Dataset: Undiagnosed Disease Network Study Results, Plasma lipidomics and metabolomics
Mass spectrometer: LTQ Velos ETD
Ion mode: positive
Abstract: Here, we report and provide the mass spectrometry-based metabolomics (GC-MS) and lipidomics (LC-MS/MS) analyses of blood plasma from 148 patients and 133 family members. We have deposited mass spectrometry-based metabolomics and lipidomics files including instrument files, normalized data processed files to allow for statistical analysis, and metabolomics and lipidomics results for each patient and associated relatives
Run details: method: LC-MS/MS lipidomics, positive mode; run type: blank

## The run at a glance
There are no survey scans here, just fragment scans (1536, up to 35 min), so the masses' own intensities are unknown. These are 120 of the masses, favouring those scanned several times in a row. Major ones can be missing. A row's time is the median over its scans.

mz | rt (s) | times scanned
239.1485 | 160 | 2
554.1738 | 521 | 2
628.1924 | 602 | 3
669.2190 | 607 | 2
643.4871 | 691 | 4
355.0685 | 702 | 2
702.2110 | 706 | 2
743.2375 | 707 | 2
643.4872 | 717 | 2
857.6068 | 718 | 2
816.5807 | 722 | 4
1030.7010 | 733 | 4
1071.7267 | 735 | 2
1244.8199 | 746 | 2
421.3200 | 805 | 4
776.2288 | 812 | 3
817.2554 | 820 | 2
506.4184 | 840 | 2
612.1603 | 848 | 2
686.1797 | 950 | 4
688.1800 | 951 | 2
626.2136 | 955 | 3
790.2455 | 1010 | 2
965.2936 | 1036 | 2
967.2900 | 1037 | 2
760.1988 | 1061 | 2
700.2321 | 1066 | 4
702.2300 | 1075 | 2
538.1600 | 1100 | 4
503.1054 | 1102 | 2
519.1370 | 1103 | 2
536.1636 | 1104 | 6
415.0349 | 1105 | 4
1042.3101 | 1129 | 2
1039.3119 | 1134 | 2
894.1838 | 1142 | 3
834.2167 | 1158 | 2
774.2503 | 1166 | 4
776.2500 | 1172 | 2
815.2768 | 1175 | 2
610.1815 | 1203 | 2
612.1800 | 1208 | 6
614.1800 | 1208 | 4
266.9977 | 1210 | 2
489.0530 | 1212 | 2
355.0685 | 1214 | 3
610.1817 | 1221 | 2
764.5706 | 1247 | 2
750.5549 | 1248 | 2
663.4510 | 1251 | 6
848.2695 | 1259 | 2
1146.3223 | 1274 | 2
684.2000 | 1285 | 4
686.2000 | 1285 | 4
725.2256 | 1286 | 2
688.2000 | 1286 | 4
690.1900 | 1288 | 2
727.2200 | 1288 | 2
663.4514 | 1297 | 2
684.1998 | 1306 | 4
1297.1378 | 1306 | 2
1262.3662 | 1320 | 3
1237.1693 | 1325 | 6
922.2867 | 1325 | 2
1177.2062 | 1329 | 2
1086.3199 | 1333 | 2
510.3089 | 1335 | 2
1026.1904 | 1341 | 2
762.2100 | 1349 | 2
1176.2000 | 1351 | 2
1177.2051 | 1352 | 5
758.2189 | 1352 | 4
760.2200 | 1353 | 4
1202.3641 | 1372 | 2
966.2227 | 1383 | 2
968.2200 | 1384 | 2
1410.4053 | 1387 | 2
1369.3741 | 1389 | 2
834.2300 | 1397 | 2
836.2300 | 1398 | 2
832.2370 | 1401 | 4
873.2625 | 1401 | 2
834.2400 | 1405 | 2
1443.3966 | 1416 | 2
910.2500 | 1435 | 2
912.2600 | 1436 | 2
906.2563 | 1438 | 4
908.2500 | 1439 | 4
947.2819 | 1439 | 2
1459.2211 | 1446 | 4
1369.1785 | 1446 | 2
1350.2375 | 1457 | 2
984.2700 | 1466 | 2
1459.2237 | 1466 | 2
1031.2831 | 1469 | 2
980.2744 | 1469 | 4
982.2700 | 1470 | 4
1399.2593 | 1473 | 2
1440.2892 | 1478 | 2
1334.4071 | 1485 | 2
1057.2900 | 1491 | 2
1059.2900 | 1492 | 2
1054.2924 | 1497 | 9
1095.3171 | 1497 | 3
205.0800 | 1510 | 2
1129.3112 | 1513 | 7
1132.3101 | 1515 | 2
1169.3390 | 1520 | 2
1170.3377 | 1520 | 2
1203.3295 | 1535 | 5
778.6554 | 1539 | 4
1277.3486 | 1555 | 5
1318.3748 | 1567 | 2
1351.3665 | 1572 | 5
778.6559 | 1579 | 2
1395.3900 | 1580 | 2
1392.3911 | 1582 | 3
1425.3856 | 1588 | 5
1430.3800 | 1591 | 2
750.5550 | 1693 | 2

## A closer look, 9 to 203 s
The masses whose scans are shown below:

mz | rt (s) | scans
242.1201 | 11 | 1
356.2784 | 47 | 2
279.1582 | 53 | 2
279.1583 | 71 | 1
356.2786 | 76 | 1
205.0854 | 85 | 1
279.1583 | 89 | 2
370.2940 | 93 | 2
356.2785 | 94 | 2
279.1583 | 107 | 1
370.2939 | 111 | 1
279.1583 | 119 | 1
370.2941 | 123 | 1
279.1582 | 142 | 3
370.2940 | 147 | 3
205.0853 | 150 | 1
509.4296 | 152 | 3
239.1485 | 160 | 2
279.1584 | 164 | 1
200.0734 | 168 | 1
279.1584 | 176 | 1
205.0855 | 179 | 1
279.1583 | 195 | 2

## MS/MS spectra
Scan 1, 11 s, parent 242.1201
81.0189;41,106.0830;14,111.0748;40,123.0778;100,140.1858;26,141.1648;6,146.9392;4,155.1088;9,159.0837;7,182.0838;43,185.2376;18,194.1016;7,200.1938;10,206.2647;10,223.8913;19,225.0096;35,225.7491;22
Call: Tentative composition C12H20NO2S+. This scan alone may not settle the call. Some main peaks are unassigned, so the spectrum may be mixed.

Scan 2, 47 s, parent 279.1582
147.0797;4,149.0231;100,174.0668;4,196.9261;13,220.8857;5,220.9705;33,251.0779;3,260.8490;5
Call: Ion C16H23O4+, likely [M+H]+ of C16H22O4; structure open.
Annotated peaks: m/z 149.0231 C8H5O3+ loss of C8H18O

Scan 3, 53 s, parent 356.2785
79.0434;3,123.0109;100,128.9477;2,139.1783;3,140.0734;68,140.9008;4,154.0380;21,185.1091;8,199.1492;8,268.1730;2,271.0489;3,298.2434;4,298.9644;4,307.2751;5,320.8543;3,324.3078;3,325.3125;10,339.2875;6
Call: Tentative composition C20H38NO4+. This scan alone may not settle the call. Some main peaks are unassigned, so the spectrum may be mixed.

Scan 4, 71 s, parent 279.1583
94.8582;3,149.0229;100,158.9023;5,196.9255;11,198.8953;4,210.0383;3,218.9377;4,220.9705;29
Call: Ion C16H23O4+, likely [M+H]+ of C16H22O4; structure open.
Annotated peaks: m/z 149.0229 C8H5O3+ loss of C8H18O

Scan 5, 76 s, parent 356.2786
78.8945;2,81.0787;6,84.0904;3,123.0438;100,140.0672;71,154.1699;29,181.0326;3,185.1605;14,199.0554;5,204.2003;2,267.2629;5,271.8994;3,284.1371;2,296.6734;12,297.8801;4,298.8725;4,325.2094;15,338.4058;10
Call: Tentative composition C20H38NO4+.

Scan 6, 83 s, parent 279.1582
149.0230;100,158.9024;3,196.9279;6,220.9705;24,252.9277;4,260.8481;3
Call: Ion C16H23O4+, likely [M+H]+ of C16H22O4; structure open.
Annotated peaks: m/z 149.0230 C8H5O3+ loss of C8H18O

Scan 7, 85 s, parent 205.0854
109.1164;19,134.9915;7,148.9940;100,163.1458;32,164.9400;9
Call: Tentative composition C12H13O3+. Some main peaks are unassigned, so the spectrum may be mixed.

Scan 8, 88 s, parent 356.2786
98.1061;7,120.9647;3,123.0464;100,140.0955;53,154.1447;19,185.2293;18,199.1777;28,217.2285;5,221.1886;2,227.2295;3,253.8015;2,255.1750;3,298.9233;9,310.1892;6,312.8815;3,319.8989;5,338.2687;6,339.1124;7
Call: Tentative composition C20H38NO4+. Some main peaks are unassigned, so the spectrum may be mixed.

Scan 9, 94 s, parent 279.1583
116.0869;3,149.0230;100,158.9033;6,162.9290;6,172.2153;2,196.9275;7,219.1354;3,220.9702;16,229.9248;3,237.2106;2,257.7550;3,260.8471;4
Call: Ion C16H23O4+, likely [M+H]+ of C16H22O4; structure open. This scan alone may not settle the call.
Annotated peaks: m/z 149.0230 C8H5O3+ loss of C8H18O

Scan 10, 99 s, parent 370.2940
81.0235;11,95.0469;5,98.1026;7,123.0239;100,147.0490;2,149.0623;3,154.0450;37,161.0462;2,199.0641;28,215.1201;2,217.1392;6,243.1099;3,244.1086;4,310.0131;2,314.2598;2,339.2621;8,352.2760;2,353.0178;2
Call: Tentative composition C21H40NO4+. This scan alone may not settle the call.

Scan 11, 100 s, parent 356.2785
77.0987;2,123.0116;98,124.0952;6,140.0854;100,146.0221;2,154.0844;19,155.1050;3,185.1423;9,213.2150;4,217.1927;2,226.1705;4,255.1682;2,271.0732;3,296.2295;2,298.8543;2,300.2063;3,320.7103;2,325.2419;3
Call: Tentative composition C20H38NO4+. This scan alone may not settle the call. Some main peaks are unassigned, so the spectrum may be mixed.

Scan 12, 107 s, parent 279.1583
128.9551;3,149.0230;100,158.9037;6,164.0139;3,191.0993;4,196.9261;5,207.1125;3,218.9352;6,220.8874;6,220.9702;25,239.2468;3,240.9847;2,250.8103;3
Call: Ion C16H23O4+, likely [M+H]+ of C16H22O4; structure open. This scan alone may not settle the call.
Annotated peaks: m/z 149.0230 C8H5O3+ loss of C8H18O

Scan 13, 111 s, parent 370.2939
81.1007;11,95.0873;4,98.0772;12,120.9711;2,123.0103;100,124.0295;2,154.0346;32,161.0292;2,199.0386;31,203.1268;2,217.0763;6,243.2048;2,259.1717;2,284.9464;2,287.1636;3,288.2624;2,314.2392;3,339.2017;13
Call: Tentative composition C21H40NO4+. Some main peaks are unassigned, so the spectrum may be mixed.

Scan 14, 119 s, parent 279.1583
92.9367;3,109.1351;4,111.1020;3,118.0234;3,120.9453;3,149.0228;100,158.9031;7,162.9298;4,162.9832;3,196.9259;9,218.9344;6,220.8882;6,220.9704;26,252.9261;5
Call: Ion C16H23O4+, likely [M+H]+ of C16H22O4; structure open. This scan alone may not settle the call.
Ranked candidates for C16H22O4 [M+H]+: Dibutyl phthalate, CCCCOC(=O)c1ccccc1C(=O)OCCCC: 22%; Diisobutyl phthalate, CC(C)COC(=O)c1ccccc1C(=O)OCC(C)C: 6%; Octyl hydrogen phthalate, CCCCCCCCOC(=O)c1ccccc1C(=O)O: 5%; something else: 67%
Annotated peaks: m/z 149.0228 C8H5O3+ loss of C8H18O

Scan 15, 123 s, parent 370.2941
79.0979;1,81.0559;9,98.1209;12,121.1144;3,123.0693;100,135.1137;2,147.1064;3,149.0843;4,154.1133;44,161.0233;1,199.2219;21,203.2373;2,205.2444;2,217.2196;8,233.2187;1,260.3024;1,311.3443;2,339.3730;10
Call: Tentative composition C21H40NO4+. This scan alone may not settle the call.

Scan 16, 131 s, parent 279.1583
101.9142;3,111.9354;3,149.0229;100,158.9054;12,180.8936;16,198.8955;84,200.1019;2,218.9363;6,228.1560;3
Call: Ion C16H23O4+, likely [M+H]+ of C16H22O4; structure open.

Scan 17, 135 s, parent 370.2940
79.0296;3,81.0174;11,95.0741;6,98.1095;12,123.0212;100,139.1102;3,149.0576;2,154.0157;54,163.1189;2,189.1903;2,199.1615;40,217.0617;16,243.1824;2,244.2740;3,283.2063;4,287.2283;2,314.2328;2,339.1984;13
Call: Tentative composition C21H40NO4+. This scan alone may not settle the call. Some main peaks are unassigned, so the spectrum may be mixed.

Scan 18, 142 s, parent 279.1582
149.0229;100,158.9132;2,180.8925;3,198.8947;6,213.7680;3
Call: Ion C16H23O4+, likely [M+H]+ of C16H22O4; structure open.
Ranked candidates for C16H22O4 [M+H]+: Octyl hydrogen phthalate, CCCCCCCCOC(=O)c1ccccc1C(=O)O: 32%; Diisobutyl phthalate, CC(C)COC(=O)c1ccccc1C(=O)OCC(C)C: 6%; Dibutyl phthalate, CCCCOC(=O)c1ccccc1C(=O)OCCCC: 6%; something else: 56%
Annotated peaks: m/z 149.0229 C8H5O3+ loss of C8H18O

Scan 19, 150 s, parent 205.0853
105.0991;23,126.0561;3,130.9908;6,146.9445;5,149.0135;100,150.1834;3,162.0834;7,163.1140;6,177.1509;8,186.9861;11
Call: Tentative composition C12H13O3+. Possibly formed in the source. Some main peaks are unassigned, so the spectrum may be mixed.

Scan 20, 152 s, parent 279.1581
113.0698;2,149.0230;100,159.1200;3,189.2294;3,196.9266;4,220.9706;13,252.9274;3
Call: Ion C16H23O4+, likely [M+H]+ of C16H22O4; structure open.
Annotated peaks: m/z 149.0230 C8H5O3+ loss of C8H18O

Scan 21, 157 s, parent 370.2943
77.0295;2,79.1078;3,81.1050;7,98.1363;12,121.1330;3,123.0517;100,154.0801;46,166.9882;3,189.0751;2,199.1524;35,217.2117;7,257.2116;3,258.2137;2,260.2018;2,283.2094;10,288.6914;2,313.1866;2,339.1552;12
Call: Tentative composition C21H40NO4+.

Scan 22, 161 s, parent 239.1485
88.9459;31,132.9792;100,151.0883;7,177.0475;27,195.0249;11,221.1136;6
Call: Composition C10H23O6+; not identified further. This scan alone may not settle the call. Some main peaks are unassigned, so the spectrum may be mixed.

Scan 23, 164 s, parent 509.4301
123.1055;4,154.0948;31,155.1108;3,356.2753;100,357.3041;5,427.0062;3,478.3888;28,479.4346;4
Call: Tentative composition C30H57N2O4+.

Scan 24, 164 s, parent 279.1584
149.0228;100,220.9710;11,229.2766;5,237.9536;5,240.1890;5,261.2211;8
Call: Ion C16H23O4+, likely [M+H]+ of C16H22O4; structure open. Class: Benzene and substituted derivatives. This scan alone may not settle the call.
Annotated peaks: m/z 149.0228 C8H5O3+ loss of C8H18O

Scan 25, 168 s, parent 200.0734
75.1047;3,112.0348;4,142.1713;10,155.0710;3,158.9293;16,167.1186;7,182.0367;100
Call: Tentative composition C9H14NO2S+. This scan alone may not settle the call. Some main peaks are unassigned, so the spectrum may be mixed.

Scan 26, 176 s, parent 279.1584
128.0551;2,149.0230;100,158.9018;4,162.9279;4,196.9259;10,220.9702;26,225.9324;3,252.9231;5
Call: Ion C16H23O4+, likely [M+H]+ of C16H22O4; structure open.
Annotated peaks: m/z 149.0230 C8H5O3+ loss of C8H18O

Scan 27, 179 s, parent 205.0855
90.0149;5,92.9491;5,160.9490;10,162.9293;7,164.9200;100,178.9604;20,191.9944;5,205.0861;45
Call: Tentative composition C12H13O3+. This scan alone may not settle the call.

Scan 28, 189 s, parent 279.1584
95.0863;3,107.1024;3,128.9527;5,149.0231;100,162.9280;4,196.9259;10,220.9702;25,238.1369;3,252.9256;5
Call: Ion C16H23O4+, likely [M+H]+ of C16H22O4; structure open.
Annotated peaks: m/z 149.0231 C8H5O3+ loss of C8H18O

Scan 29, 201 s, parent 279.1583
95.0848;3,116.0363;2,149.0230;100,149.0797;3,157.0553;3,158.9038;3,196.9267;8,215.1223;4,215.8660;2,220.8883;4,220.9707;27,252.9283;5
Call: Ion C16H23O4+, likely [M+H]+ of C16H22O4; structure open. Class: Benzene and substituted derivatives.
Annotated peaks: m/z 149.0230 C8H5O3+ loss of C8H18O

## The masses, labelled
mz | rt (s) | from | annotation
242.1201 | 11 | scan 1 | tentatively C12H20NO2S+ (the spectrum may be mixed)
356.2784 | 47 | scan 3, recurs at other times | tentatively C20H38NO4+ (the spectrum may be mixed) (perhaps background, or a peak's tail)
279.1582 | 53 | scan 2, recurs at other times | probably C16H22O4 [M+H]+ (perhaps background, or a peak's tail)
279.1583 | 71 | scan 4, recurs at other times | probably C16H22O4 [M+H]+ (perhaps background, or a peak's tail)
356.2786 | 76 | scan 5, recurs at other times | tentatively C20H38NO4+ (perhaps background, or a peak's tail)
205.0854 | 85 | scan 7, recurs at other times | tentatively C12H13O3+ (the spectrum may be mixed) (perhaps background, or a peak's tail)
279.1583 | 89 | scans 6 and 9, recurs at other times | probably C16H22O4 [M+H]+ (perhaps background, or a peak's tail)
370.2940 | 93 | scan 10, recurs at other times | tentatively C21H40NO4+ (perhaps background, or a peak's tail)
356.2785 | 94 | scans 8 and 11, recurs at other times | tentatively C20H38NO4+ (the spectrum may be mixed) (perhaps background, or a peak's tail)
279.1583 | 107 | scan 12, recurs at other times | probably C16H22O4 [M+H]+ (perhaps background, or a peak's tail)
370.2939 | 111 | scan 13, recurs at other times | tentatively C21H40NO4+ (the spectrum may be mixed) (perhaps background, or a peak's tail)
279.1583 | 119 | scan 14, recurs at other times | probably C16H22O4 [M+H]+ (perhaps background, or a peak's tail)
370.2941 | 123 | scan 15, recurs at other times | tentatively C21H40NO4+ (perhaps background, or a peak's tail)
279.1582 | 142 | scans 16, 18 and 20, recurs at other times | probably C16H22O4 [M+H]+ (perhaps background, or a peak's tail)
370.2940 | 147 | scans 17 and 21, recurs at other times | tentatively C21H40NO4+ (the spectrum may be mixed) (perhaps background, or a peak's tail)
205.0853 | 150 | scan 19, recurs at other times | tentatively C12H13O3+ (the spectrum may be mixed) (perhaps background, or a peak's tail)
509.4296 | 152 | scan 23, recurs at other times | tentatively C30H57N2O4+ (perhaps background, or a peak's tail)
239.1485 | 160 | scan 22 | probably C10H23O6+ (the spectrum may be mixed)
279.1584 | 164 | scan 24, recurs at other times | probably C16H22O4 [M+H]+ (perhaps background, or a peak's tail)
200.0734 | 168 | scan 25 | tentatively C9H14NO2S+ (the spectrum may be mixed)
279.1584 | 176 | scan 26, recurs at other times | probably C16H22O4 [M+H]+ (perhaps background, or a peak's tail)
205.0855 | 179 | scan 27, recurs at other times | tentatively C12H13O3+ (perhaps background, or a peak's tail)
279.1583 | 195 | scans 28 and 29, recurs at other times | probably C16H22O4 [M+H]+ (perhaps background, or a peak's tail)